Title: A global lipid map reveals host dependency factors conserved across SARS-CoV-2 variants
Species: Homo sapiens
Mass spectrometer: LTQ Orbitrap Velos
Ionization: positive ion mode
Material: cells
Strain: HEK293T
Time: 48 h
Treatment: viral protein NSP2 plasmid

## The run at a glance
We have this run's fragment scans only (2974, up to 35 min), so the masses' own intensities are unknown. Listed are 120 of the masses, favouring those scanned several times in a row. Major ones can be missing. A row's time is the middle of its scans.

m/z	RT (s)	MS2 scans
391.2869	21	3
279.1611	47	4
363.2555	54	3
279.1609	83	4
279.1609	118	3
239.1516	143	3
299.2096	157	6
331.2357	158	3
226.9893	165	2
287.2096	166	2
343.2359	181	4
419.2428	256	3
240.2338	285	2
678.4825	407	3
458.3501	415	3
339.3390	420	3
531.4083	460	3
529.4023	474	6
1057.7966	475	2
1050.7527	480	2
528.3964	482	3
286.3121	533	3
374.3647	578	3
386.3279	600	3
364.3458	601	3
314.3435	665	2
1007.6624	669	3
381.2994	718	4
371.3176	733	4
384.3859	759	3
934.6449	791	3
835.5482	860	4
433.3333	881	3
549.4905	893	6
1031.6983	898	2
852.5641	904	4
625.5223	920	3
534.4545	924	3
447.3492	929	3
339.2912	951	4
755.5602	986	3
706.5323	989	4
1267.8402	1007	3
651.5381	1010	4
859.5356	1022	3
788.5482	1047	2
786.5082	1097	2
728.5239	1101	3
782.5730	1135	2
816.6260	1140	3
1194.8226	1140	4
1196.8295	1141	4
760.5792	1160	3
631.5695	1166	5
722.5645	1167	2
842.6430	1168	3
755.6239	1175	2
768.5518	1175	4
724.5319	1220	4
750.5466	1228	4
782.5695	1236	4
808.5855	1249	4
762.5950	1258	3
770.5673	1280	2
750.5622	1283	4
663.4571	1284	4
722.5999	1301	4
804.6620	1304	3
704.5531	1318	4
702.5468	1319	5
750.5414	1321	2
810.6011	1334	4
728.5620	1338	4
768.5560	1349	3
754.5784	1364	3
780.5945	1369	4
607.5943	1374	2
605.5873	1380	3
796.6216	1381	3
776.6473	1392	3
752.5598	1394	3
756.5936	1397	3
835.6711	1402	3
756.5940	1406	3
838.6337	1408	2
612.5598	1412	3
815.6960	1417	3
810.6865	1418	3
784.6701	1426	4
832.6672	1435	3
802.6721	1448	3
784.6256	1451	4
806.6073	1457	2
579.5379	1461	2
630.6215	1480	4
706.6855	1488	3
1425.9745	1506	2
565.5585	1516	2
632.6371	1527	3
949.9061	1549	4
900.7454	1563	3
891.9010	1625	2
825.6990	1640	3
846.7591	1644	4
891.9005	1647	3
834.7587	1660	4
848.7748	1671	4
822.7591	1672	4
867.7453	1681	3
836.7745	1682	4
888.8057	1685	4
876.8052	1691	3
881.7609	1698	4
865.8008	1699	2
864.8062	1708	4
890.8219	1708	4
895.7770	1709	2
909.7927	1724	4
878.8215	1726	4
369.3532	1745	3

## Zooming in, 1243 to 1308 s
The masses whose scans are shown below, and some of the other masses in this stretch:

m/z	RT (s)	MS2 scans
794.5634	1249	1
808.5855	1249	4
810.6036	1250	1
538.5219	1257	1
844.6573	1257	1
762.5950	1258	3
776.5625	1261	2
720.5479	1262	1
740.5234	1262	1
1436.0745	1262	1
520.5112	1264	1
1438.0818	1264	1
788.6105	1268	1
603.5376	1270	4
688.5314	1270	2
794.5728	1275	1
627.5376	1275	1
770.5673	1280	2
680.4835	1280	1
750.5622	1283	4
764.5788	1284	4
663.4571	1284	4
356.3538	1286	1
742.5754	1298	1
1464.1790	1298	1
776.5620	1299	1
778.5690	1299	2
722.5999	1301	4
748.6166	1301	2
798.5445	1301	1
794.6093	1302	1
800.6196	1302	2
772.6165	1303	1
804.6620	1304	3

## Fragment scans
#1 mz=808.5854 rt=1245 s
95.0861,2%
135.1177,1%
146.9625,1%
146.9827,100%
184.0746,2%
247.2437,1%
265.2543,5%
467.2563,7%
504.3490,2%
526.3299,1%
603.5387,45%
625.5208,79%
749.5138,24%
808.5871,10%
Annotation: Precursor loses C3H9N to 749.5138. The ion is C44H84NNaO8P+. Estimated probability 0.95. Class: Glycerophospholipids.

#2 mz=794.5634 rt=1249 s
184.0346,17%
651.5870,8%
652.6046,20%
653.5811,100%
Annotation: Ion formula probably C45H79NO8P+. The selected precursor is its M+2 isotope peak. Estimated probability 0.60.

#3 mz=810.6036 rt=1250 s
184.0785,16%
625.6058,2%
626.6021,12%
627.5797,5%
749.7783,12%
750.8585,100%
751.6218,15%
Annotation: Ion formula probably C46H85NO8P+. Much of the strong signal is not assigned to this ion.

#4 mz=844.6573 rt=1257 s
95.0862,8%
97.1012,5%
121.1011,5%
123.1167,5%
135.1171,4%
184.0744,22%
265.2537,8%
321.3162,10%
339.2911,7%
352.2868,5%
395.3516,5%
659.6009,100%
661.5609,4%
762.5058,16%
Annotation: Fragments with one fitting formula: 97.1012 C7H13+, 95.0862 C7H11+.

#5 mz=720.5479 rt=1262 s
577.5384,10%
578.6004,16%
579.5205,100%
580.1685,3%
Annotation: Ion formula probably C39H77NO8P+. The selected precursor is its M+2 isotope peak.

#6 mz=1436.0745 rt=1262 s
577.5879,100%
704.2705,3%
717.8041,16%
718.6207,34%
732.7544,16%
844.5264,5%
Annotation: Ion formula probably C78H153N2O16P2+. This ion alone may not settle the call. Much of the strong signal is not assigned to this ion.

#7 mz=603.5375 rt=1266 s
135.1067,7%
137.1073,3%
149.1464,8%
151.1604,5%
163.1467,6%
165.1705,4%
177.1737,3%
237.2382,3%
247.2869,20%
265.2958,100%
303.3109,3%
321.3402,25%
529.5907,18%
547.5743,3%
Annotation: The ion is C39H71O4+. A better scan would help confirm this. Much of the strong signal is not assigned to this ion.

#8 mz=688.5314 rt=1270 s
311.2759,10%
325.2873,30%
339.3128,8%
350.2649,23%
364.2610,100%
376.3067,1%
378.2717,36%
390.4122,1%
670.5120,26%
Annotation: Ion formula probably C38H75NO7P+. A better scan would help confirm this.

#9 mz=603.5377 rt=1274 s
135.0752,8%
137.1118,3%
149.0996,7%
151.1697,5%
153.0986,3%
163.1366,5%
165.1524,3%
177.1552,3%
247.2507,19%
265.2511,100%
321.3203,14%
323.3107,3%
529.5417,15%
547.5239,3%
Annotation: Ion formula probably C39H71O4+.

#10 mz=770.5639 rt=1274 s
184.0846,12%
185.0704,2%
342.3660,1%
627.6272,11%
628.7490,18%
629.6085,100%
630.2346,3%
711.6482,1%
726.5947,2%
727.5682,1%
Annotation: Ion formula probably C43H79NO8P+. The selected precursor is its M+2 isotope peak.

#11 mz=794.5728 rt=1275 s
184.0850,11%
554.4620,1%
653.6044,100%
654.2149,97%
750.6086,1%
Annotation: Ion formula probably C45H81NO8P+.

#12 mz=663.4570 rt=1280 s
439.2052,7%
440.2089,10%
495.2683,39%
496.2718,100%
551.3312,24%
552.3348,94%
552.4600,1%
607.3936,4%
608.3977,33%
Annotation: [M+H]+ of C42H63O4P, probably Tris(2,4-di-tert-butylphenyl)phosphate, CC(C)(C)c1ccc(OP(=O)(Oc2ccc(C(C)(C)C)cc2C(C)(C)C)Oc2ccc(C(C)(C)C)cc2C(C)(C)C)c(C(C)(C)C)c1.

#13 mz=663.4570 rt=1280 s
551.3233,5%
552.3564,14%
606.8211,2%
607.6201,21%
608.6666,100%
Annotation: The ion is C42H64O4P+. A better scan would help confirm this. Much of the strong signal is not assigned to this ion.

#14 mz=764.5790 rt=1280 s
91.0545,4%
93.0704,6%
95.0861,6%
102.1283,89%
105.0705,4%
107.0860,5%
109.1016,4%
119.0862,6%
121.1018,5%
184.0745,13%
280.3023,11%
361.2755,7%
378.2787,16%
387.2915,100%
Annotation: Fragments with one fitting formula: 119.0862 C9H11+, 102.1283 C6H16N+, 95.0861 C7H11+, 93.0704 C7H9+.

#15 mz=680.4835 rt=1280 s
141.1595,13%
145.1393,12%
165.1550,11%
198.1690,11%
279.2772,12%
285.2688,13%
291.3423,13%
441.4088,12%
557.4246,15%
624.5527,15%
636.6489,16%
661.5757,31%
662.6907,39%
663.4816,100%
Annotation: The ion is C42H67NO4P+. This ion alone may not settle the call. Much of the strong signal is not assigned to this ion.

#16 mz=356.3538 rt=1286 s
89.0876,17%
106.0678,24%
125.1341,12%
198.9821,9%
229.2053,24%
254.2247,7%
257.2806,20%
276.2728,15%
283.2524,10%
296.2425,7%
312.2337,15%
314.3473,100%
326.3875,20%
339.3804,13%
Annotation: The ion is C22H46NO2+. Much of the strong signal is not assigned to this ion.

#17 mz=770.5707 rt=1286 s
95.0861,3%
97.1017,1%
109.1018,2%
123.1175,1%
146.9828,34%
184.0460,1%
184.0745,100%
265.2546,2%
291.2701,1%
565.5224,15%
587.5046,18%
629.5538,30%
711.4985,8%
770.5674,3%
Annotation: Ion formula probably C43H81NO8P+. A better scan would help confirm this. Estimated probability 0.83.

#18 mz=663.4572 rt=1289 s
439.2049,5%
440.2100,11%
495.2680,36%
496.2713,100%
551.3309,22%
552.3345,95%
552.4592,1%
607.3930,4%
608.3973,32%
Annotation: [M+H]+ of C42H63O4P, probably Tris(2,4-di-tert-butylphenyl)phosphate, CC(C)(C)c1ccc(OP(=O)(Oc2ccc(C(C)(C)C)cc2C(C)(C)C)Oc2ccc(C(C)(C)C)cc2C(C)(C)C)c(C(C)(C)C)c1.

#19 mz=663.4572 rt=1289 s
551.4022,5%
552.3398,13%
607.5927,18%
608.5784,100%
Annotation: The ion is C42H64O4P+. A better scan would help confirm this. Much of the strong signal is not assigned to this ion.

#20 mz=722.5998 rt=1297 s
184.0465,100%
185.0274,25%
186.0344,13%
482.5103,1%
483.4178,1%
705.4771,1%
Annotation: Ranked ion formulas (unconfirmed): C40H84NO7S+, score 0.43.

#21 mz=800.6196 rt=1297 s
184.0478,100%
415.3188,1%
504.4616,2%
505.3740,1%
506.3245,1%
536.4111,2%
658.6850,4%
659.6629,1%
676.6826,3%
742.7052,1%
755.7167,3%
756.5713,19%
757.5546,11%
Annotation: Ion formula probably C45H87NO8P+.

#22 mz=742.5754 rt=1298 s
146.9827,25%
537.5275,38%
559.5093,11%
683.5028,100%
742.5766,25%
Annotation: Precursor loses C3H9N to 683.5028. Assigned ions: 683.5028 C37H73NaO7P+, 537.5275 C35H69O3+, 146.9827 C2H5NaO4P+. C40H82NNaO7P+; most likely C40H82NO7P as [M+Na]+. No structure assigned. Estimated probability 0.95. Class: Glycerophospholipids.

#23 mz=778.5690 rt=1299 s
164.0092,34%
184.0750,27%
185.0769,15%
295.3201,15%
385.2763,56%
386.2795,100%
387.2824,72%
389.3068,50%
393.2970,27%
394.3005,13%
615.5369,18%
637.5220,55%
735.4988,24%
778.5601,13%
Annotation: Ion formula probably C45H79NO7P+. The selected precursor is its M+2 isotope peak. Estimated probability 0.52.

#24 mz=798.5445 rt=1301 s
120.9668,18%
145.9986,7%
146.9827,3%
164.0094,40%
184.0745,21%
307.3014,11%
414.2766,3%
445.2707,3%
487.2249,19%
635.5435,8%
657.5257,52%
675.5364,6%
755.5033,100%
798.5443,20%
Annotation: Fragments: 755.5033 C43H73NaO7P+, 164.0094 C2H8NNaO4P+. The ion is C45H78NNaO7P+. Estimated probability 0.92. Class: Glycerophospholipids.

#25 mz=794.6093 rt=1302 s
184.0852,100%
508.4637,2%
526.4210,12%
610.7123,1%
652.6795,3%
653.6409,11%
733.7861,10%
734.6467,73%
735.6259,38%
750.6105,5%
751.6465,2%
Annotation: Ion formula probably C46H85NO7P+. A better scan would help confirm this.

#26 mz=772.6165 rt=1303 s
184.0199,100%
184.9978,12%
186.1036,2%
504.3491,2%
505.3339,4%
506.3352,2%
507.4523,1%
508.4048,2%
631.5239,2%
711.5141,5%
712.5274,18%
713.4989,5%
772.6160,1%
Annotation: Ion formula probably C44H85NO7P+. The selected precursor is its M+2 isotope peak.

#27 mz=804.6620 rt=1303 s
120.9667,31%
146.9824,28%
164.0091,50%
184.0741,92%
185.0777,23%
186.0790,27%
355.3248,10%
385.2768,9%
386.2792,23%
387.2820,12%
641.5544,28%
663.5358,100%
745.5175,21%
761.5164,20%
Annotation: Unknown.

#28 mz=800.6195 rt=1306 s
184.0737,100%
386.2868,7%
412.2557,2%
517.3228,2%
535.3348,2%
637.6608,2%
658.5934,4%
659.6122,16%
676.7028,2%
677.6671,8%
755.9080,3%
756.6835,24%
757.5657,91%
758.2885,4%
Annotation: Assigned product ions: 659.6122 C40H84O4P+, 184.0737 C5H15NO4P+. The ion is C45H87NO8P+. Estimated probability 1.00. Class: Glycerophospholipids.

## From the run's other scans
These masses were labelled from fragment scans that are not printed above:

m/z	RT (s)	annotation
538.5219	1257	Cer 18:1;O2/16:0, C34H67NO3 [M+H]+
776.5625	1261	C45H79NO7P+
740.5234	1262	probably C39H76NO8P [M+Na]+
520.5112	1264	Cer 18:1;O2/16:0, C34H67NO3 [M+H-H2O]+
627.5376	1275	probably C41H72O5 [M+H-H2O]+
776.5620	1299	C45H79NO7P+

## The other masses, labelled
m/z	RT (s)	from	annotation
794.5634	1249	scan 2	perhaps an isotope peak of C45H79NO8P+
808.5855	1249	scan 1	C44H84NNaO8P+
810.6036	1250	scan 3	tentatively C46H85NO8P+ (the spectrum may be mixed)
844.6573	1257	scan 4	unassigned
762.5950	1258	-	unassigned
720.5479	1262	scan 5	perhaps an isotope peak of C39H77NO8P+
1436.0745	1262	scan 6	tentatively C78H153N2O16P2+ (the spectrum may be mixed)
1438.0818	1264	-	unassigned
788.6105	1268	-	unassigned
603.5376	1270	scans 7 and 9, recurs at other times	probably C39H71O4+ (the spectrum may be mixed) (perhaps background, or a peak's tail)
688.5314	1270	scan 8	tentatively C38H75NO7P+
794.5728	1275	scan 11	tentatively C45H81NO8P+
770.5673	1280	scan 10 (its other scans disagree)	perhaps an isotope peak of C43H79NO8P+
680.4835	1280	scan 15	probably C42H67NO4P+ (the spectrum may be mixed)
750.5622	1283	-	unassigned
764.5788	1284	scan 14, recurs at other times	unassigned (perhaps background, or a peak's tail)
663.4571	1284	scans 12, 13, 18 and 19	likely Tris(2,4-di-tert-butylphenyl)phosphate, C42H63O4P [M+H]+, usually a lab contaminant
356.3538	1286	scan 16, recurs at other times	probably C22H46NO2+ (the spectrum may be mixed) (perhaps background, or a peak's tail)
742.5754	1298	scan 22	probably C40H82NO7P [M+Na]+
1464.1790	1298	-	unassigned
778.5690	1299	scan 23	perhaps an isotope peak of C45H79NO7P+
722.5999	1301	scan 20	unassigned
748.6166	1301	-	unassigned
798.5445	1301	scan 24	C45H78NNaO7P+
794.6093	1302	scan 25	tentatively C46H85NO7P+
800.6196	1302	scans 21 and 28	tentatively C45H87NO8P+
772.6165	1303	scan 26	perhaps an isotope peak of C44H85NO7P+
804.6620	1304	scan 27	unassigned